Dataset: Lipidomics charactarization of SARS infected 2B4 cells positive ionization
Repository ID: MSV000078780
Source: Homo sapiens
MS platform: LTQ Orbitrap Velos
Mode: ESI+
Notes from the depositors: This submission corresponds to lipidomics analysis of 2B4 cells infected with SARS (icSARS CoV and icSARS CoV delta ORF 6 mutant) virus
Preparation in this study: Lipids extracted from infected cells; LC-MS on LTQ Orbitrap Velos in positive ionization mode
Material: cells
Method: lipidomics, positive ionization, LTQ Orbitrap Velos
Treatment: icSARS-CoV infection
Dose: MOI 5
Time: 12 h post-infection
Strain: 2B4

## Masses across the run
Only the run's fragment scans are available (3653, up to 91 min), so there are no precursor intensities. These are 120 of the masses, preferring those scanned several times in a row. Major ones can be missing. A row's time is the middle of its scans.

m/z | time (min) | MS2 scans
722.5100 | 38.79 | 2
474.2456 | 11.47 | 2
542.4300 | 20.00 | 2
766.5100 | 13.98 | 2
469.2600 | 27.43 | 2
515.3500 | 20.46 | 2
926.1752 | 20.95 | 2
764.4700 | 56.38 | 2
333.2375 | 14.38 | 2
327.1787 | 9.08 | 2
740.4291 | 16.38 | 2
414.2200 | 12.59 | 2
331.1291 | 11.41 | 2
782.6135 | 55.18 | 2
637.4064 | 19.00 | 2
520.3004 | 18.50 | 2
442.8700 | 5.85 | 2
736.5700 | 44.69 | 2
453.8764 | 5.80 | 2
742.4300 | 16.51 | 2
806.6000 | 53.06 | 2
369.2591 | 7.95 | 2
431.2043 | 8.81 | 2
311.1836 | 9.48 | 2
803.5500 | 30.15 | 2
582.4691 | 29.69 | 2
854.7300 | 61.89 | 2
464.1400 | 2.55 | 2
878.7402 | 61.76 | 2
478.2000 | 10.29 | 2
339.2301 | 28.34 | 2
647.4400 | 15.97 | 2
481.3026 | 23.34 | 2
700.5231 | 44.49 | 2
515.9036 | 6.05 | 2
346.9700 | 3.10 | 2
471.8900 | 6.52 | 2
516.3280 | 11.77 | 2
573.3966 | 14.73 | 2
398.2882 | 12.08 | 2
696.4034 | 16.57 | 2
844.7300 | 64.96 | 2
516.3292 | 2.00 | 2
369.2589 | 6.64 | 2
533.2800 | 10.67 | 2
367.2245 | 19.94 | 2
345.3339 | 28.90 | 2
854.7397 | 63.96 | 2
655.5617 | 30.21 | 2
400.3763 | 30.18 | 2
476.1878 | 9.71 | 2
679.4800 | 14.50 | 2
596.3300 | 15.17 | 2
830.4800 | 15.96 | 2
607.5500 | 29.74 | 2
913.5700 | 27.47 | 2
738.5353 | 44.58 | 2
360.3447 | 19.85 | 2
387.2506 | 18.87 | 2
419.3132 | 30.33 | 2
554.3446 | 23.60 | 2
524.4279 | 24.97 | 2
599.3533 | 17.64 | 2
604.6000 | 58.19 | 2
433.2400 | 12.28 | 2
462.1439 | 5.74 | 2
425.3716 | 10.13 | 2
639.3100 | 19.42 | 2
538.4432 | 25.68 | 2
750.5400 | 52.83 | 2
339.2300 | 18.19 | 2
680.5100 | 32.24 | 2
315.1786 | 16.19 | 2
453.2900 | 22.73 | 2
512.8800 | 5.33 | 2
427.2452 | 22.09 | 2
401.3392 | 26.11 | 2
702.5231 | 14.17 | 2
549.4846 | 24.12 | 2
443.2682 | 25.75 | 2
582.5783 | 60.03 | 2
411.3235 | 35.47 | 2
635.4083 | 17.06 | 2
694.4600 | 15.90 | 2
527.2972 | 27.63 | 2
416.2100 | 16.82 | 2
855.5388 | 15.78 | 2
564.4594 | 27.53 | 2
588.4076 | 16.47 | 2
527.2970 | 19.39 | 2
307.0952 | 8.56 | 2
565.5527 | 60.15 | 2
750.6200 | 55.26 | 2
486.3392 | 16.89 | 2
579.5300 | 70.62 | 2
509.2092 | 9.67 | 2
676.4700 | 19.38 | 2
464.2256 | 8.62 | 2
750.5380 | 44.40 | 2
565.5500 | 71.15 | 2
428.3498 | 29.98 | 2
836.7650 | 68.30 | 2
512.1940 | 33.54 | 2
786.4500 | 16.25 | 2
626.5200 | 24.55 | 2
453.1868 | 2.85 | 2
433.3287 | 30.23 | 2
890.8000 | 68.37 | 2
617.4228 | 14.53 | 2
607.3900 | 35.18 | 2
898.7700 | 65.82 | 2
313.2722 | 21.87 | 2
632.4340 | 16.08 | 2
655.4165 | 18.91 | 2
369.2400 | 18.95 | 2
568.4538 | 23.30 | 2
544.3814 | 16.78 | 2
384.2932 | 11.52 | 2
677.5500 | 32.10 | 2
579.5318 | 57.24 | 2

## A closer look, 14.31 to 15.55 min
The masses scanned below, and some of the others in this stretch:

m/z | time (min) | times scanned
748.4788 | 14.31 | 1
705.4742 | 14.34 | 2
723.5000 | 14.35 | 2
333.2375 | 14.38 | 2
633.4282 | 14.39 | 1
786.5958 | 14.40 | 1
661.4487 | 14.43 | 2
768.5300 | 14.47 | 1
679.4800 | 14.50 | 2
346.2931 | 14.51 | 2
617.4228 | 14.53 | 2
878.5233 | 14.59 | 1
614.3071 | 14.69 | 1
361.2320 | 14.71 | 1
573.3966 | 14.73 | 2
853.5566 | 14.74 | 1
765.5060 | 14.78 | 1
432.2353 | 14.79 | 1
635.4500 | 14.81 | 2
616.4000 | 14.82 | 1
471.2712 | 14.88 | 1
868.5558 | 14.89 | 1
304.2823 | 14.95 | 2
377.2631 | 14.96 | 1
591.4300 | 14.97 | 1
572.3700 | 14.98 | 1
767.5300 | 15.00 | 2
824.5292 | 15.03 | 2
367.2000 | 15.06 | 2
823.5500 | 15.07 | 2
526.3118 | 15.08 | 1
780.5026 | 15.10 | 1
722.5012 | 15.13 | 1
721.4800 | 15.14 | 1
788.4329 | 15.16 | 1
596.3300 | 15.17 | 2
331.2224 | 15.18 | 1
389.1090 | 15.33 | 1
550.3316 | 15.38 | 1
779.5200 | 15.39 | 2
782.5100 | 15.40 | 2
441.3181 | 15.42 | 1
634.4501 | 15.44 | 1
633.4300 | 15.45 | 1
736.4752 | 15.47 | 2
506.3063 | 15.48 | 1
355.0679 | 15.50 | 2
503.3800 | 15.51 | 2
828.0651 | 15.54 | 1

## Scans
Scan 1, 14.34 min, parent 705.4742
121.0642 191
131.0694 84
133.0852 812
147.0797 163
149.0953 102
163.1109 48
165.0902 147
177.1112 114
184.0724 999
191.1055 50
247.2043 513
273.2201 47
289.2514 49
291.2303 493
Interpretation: Low-mass fragments fit 149.0953 C10H13O+, 133.0852 C6H13O3+, 131.0694 C6H11O3+, 121.0642 C8H9O+. Often a marker: 133.0852 (polyethylene glycol unit); isomers are possible.

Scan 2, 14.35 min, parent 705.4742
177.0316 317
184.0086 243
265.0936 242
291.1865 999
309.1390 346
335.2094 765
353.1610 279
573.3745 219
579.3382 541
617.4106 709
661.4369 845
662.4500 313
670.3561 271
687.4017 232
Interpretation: Tentative composition C37H69O12+. A better scan would help confirm this. Some main peaks are unassigned, so the spectrum may be mixed.

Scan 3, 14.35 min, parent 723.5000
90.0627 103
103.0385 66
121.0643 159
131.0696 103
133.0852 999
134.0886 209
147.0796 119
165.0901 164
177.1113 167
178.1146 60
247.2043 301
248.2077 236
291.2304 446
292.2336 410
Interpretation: Low-mass fragments fit 133.0852 C6H13O3+, 131.0696 C6H11O3+, 121.0643 C8H9O+, 103.0385 C4H7O3+. Often a marker: 133.0852 (polyethylene glycol unit); isomers are possible.

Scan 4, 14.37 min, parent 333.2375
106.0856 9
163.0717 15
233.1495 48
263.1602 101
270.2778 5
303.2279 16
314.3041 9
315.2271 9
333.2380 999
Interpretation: Tentative formulas, best first: C19H34NaO3+, score 0.18. Precursor loses CH2O to 303.2279. Low-mass fragments fit 106.0856 C4H12NO2+.

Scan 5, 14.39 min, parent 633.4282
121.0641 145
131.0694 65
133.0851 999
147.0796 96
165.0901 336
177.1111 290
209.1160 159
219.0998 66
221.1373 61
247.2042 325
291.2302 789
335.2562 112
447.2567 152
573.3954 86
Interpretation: Tentative composition C32H61N2O10+. Confidence 0.57.
Assigned peaks:
- 121.0641 C8H9O+
- 131.0694 C6H11O3+
- 133.0851 C6H13O3+
- 147.0796 C10H11O+
- 165.0901 C10H13O2+
- 177.1111 C8H17O4+
- 209.1160 C12H17O3+
- 219.0998 C13H15O3+
- 221.1373 C10H21O5+
- 247.2042 C17H27O+
- 291.2302 C19H31O2+
- 335.2562 C21H35O3+
- 447.2567 C22H39O9+
- 573.3954 C31H57O9+ loss of CH4N2O
Structure candidates for C32H57NO10 [M+NH4]+, most likely first:
- CCCCCCCCCc1ccc(OCCOCCOCCOCCOCCOCCOCCOCCOC(N)=O)cc1 (in silico) (0.18)
- not listed (0.82)

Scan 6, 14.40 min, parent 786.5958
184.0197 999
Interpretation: Tentative composition C44H85NO8P+.

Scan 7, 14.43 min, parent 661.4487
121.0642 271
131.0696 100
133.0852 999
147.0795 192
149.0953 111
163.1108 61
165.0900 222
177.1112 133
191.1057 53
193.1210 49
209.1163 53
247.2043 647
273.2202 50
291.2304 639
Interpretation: Tentatively CCCCCCCCCc1ccc(OCCOCCOCCOCCOCCOCCOCCOCCOCCOCCO)cc1 or a related isomer (C35H64O11, [M+H]+). Confidence 0.52.
Assigned peaks:
- 121.0642 C8H9O+
- 131.0696 C6H11O3+
- 133.0852 C6H13O3+
- 147.0795 C10H11O+
- 149.0953 C10H13O+
- 163.1108 C11H15O+
- 165.0900 C10H13O2+
- 177.1112 C8H17O4+
- 191.1057 C12H15O2+
- 193.1210 C12H17O2+
- 209.1163 C12H17O3+
- 247.2043 C17H27O+
- 273.2202 C19H29O+
- 291.2304 C19H31O2+
Structure candidates for C35H64O11 [M+H]+, most likely first:
- CCCCCCCCCc1ccc(OCCOCCOCCOCCOCCOCCOCCOCCOCCOCCO)cc1 (0.41)
- CCCCCCCCCc1ccccc1OCCOCCOCCOCCOCCOCCOCCOCCOCCOCCO (0.04)
- not listed (0.55)

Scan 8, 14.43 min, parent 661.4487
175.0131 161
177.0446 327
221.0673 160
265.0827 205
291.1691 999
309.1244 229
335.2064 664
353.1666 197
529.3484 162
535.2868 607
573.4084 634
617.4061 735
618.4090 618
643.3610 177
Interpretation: Tentative composition C35H65O11+. A better scan would help confirm this. Some main peaks are unassigned, so the spectrum may be mixed.

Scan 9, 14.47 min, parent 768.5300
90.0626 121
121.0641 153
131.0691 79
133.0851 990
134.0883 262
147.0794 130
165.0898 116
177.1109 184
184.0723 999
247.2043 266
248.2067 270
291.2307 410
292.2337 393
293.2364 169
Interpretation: Low-mass fragments fit 133.0851 C6H13O3+, 121.0641 C8H9O+. Often a marker: 133.0851 (polyethylene glycol unit); isomers are possible.

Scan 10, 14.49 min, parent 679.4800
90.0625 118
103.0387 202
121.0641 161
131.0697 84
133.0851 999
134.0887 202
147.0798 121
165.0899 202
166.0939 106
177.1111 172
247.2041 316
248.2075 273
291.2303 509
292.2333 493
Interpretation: Low-mass fragments fit 133.0851 C6H13O3+, 131.0697 C6H11O3+, 121.0641 C8H9O+, 103.0387 C4H7O3+. Often a marker: 133.0851 (polyethylene glycol unit); isomers are possible.

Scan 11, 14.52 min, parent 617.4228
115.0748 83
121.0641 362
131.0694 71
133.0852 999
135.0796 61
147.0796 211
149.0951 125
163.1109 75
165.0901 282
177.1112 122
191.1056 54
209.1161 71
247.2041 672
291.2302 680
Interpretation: [M+H]+ of C33H60O10. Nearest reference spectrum Nonoxynol-9, CCCCCCCCCc1ccc(OCCOCCOCCOCCOCCOCCOCCOCCOCCO)cc1; the fit is partial, so an isomer is as likely.
Assigned peaks:
- 121.0641 C8H9O+
- 133.0852 C6H13O3+
- 147.0796 C10H11O+
- 149.0951 C10H13O+
- 165.0901 C10H13O2+
- 177.1112 C8H17O4+
- 247.2041 C17H27O+
- 291.2302 C19H31O2+

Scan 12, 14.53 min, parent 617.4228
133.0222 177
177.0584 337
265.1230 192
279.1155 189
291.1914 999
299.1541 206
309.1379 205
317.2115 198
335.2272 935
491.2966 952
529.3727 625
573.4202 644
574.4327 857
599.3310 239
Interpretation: The ion is C33H61O10+. A better scan would help confirm this. Some main peaks are unassigned, so the spectrum may be mixed.

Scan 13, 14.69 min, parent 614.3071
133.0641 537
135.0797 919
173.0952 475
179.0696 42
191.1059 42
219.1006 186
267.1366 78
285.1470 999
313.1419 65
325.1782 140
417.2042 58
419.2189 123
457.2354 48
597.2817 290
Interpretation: Tentatively CC(C)(c1ccc(OCC(O)COc2ccc(Cc3ccc(OCC4CO4)cc3)cc2)cc1)c1ccc(OCC2CO2)cc1 or a related isomer (C37H40O7, [M+NH4]+). Confidence 0.51.
Assigned peaks:
- 133.0641 C9H9O+
- 135.0797 C9H11O+
- 173.0952 C12H13O+
- 179.0696 C10H11O3+
- 191.1059 C12H15O2+
- 219.1006 C13H15O3+
- 267.1366 C18H19O2+
- 285.1470 C18H21O3+
- 313.1419 C19H21O4+
- 325.1782 C21H25O3+
- 417.2042 C27H29O4+
- 419.2189 C27H31O4+
- 457.2354 C30H33O4+
- 597.2817 C37H41O7+ loss of NH3

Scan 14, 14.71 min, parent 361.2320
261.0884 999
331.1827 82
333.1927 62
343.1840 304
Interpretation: Tentative composition C20H34NaO4+. Another ion of the same compound would help confirm this. Some main peaks are unassigned, so the spectrum may be mixed.

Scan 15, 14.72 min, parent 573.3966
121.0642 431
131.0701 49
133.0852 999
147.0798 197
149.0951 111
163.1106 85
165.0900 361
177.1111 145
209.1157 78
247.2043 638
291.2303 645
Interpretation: Tentatively CCCCCCCCCc1ccc(OCCOCCOCCOCCOCCOCCOCCOCCO)cc1 (C31H56O9, [M+H]+). Confidence 0.54. Likely class: Phenol ethers.
Assigned peaks:
- 121.0642 C8H9O+
- 131.0701 C6H11O3+
- 147.0798 C10H11O+
- 149.0951 C10H13O+
- 163.1106 C11H15O+
- 165.0900 C10H13O2+
- 209.1157 C12H17O3+
- 247.2043 C17H27O+
- 291.2303 C19H31O2+
Structure candidates for C31H56O9 [M+H]+, most likely first:
- CCCCCCCCCc1ccc(OCCOCCOCCOCCOCCOCCOCCOCCO)cc1 (0.54)
- CCCCCCC(C)(C)c1ccc(OCCOCCOCCOCCOCCOCCOCCOCCO)cc1 (0.03)
- CCC(C)CCC(CC)c1ccc(OCCOCCOCCOCCOCCOCCOCCOCCO)cc1 (0.03)
- not listed (0.40)

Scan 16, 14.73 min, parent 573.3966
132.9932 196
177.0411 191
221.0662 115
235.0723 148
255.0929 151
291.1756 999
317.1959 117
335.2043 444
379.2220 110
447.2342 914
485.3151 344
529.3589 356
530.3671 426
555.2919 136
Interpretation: Tentative composition C31H57O9+. A better scan would help confirm this. Some main peaks are unassigned, so the spectrum may be mixed.

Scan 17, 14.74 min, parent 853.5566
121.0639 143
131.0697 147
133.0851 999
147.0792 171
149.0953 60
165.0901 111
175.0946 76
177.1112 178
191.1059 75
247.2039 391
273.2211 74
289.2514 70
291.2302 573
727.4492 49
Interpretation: Low-mass fragments fit 149.0953 C10H13O+, 133.0851 C6H13O3+, 131.0697 C6H11O3+. Often a marker: 133.0851 (polyethylene glycol unit); isomers are possible.

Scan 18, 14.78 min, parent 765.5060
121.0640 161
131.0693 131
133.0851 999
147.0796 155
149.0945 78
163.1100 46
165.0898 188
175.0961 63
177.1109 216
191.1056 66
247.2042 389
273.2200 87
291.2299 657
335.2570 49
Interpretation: Tentative composition C38H73N2O13+. Confidence 0.56.
Assigned peaks:
- 121.0640 C8H9O+
- 131.0693 C6H11O3+
- 133.0851 C6H13O3+
- 147.0796 C10H11O+
- 149.0945 C10H13O+
- 163.1100 C11H15O+
- 165.0898 C10H13O2+
- 175.0961 C8H15O4+
- 177.1109 C8H17O4+
- 191.1056 C12H15O2+
- 247.2042 C17H27O+
- 273.2200 C19H29O+
- 291.2299 C19H31O2+
- 335.2570 C21H35O3+

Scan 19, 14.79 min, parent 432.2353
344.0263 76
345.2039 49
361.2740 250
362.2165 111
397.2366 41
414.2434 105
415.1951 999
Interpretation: Tentative composition C24H34NO6+. A better scan would help confirm this.

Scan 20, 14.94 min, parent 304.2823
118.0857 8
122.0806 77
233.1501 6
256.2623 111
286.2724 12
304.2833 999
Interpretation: Tentatively N,N-bis(2-hydroxyethyl)tridecan-1-amine oxide, CCCCCCCCCCCCC[N+]([O-])(CCO)CCO or a related isomer (C17H37NO3, [M+H]+). Confidence 0.52. Likely class: Organonitrogen compounds.
Assigned peaks:
- 118.0857 C5H12NO2+
- 122.0806 C4H12NO3+
- 256.2623 C16H34NO+ loss of CH4O2
- 286.2724 C17H36NO2+ loss of H2O
- 304.2833 C17H38NO3+ precursor
Structure candidates for C17H37NO3 [M+H]+, most likely first:
- N,N-bis(2-hydroxyethyl)tridecan-1-amine oxide, CCCCCCCCCCCCC[N+]([O-])(CCO)CCO (0.39)
- not listed (0.61)

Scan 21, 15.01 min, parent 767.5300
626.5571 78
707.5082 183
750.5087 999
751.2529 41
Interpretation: Tentative composition C39H76NO13+. The selected precursor is its M+1 isotope peak. Confidence 0.55.

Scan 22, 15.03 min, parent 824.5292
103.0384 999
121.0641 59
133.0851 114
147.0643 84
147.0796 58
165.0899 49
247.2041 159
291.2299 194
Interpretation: Tentatively CCCCCCCCCc1ccc(OCCOCCOCCOCCOCCOCCOCCOCCOCCOCCOCCOCCOCC(=O)O)cc1 (C41H74O15, [M+NH4]+). Confidence 0.67.
Assigned peaks:
- 103.0384 C4H7O3+
- 121.0641 C8H9O+
- 133.0851 C6H13O3+
- 147.0643 C6H11O4+
- 147.0796 C10H11O+
- 165.0899 C10H13O2+
- 247.2041 C17H27O+
- 291.2299 C19H31O2+
Structure candidates for C41H74O15 [M+NH4]+, most likely first:
- CCCCCCCCCc1ccc(OCCOCCOCCOCCOCCOCCOCCOCCOCCOCCOCCOCCOCC(=O)O)cc1 (0.67)
- CCC(C)CCC(CC)c1ccc(OCCOCCOCCOCCOCCOCCOCCOCCOCCOCCOCCOCCOCC(=O)O)cc1 (0.07)
- not listed (0.26)

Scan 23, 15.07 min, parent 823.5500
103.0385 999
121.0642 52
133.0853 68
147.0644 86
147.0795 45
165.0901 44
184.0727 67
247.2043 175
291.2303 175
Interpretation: Low-mass fragments fit 133.0853 C6H13O3+, 121.0642 C8H9O+, 103.0385 C4H7O3+.

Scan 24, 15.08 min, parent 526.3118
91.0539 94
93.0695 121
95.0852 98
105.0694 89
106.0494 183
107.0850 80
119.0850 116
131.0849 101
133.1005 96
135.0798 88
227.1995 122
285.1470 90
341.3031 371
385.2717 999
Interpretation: Probably LPS 18:0, C24H48NO9P, as [M+H]+. Confidence 0.81.
Assigned peaks:
- 91.0539 C7H7+
- 93.0695 C7H9+
- 95.0852 C7H11+
- 105.0694 C8H9+
- 106.0494 C3H8NO3+
- 107.0850 C8H11+
- 119.0850 C9H11+
- 131.0849 C10H11+
- 133.1005 C10H13+
- 135.0798 C9H11O+
- 227.1995 C14H27O2+
- 285.1470 C18H21O3+
- 341.3031 C21H41O3+

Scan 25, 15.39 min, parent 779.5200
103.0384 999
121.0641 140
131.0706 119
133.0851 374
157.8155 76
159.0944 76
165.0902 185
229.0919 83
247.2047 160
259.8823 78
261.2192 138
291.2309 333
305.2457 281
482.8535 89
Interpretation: Low-mass fragments fit 133.0851 C6H13O3+, 121.0641 C8H9O+, 103.0384 C4H7O3+. Often a marker: 133.0851 (polyethylene glycol unit); isomers are possible.

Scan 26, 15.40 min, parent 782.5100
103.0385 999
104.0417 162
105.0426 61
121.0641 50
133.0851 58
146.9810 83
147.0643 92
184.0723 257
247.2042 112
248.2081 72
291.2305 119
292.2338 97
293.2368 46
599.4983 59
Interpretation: Low-mass fragments fit 133.0851 C6H13O3+, 121.0641 C8H9O+, 103.0385 C4H7O3+.

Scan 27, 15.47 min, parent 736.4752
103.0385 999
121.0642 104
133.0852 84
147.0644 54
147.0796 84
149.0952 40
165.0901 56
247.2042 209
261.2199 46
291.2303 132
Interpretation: Tentative formulas, best first: C44H66NO8+, score 0.17. Low-mass fragments fit 133.0852 C6H13O3+, 121.0642 C8H9O+, 103.0385 C4H7O3+.

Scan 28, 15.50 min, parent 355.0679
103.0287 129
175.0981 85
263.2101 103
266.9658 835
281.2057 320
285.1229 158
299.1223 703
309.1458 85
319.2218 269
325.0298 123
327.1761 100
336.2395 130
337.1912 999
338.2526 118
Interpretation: Reads as siloxane background ion. A better scan would help confirm this. Confidence 0.93.

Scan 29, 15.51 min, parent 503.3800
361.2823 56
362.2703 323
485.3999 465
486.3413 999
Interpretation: Tentative composition C30H51N2O4+. A better scan would help confirm this.

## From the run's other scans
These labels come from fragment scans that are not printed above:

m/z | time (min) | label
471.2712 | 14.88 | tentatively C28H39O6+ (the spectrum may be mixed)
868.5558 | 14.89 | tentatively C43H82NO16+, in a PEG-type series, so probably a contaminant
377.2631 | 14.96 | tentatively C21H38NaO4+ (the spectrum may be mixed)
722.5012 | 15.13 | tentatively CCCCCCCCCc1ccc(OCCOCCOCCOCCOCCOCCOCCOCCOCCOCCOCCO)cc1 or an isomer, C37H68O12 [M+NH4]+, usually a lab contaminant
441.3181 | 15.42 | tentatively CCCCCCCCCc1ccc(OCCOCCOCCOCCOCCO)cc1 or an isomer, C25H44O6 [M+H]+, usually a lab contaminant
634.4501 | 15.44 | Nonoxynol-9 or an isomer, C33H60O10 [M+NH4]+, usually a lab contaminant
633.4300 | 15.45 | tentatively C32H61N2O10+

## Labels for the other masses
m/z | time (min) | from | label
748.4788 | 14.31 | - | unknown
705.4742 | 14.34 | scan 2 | tentatively C37H69O12+ (the spectrum may be mixed)
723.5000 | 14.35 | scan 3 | unknown
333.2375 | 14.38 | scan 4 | unknown
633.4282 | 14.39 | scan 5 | tentatively C32H61N2O10+
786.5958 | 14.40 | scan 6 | tentatively C44H85NO8P+
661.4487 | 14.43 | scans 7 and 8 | tentatively CCCCCCCCCc1ccc(OCCOCCOCCOCCOCCOCCOCCOCCOCCOCCO)cc1 or an isomer, C35H64O11 [M+H]+, usually a lab contaminant
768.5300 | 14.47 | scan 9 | unknown
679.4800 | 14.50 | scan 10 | unknown
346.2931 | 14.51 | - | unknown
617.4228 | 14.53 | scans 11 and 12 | tentatively Nonoxynol-9 or an isomer, C33H60O10 [M+H]+, usually a lab contaminant
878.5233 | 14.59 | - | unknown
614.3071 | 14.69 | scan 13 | tentatively CC(C)(c1ccc(OCC(O)COc2ccc(Cc3ccc(OCC4CO4)cc3)cc2)cc1)c1ccc(OCC2CO2)cc1 or an isomer, C37H40O7 [M+NH4]+
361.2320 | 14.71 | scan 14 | tentatively C20H34NaO4+ (the spectrum may be mixed)
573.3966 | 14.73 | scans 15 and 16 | tentatively CCCCCCCCCc1ccc(OCCOCCOCCOCCOCCOCCOCCOCCO)cc1, C31H56O9 [M+H]+, usually a lab contaminant
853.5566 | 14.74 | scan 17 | unknown
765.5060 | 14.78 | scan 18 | tentatively C38H73N2O13+
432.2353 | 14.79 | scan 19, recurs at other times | tentatively C24H34NO6+ (perhaps background, or a peak's tail)
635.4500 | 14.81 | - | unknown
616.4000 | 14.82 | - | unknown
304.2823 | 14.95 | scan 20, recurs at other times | tentatively N,N-bis(2-hydroxyethyl)tridecan-1-amine oxide or an isomer, C17H37NO3 [M+H]+, usually a lab contaminant (perhaps background, or a peak's tail)
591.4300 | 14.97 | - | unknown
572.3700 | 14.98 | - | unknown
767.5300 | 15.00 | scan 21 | perhaps an isotope peak of C39H76NO13+
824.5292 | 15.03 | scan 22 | tentatively CCCCCCCCCc1ccc(OCCOCCOCCOCCOCCOCCOCCOCCOCCOCCOCCOCCOCC(=O)O)cc1, C41H74O15 [M+NH4]+, usually a lab contaminant
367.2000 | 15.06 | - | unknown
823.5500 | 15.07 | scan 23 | unknown
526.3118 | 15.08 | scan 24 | likely LPS 18:0, C24H48NO9P [M+H]+
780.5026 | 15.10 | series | probably a PEG-type polymer or detergent, one of a series with steps of C2H4O
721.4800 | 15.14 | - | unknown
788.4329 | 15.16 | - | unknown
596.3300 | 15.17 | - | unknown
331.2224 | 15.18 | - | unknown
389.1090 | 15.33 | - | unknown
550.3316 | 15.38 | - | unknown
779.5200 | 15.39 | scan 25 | unknown
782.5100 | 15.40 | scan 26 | unknown
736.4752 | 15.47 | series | probably a PEG-type polymer or detergent, one of a series with steps of C2H4O
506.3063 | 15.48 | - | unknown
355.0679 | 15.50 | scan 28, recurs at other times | probably a siloxane background ion (perhaps background, or a peak's tail)
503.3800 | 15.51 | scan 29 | tentatively C30H51N2O4+
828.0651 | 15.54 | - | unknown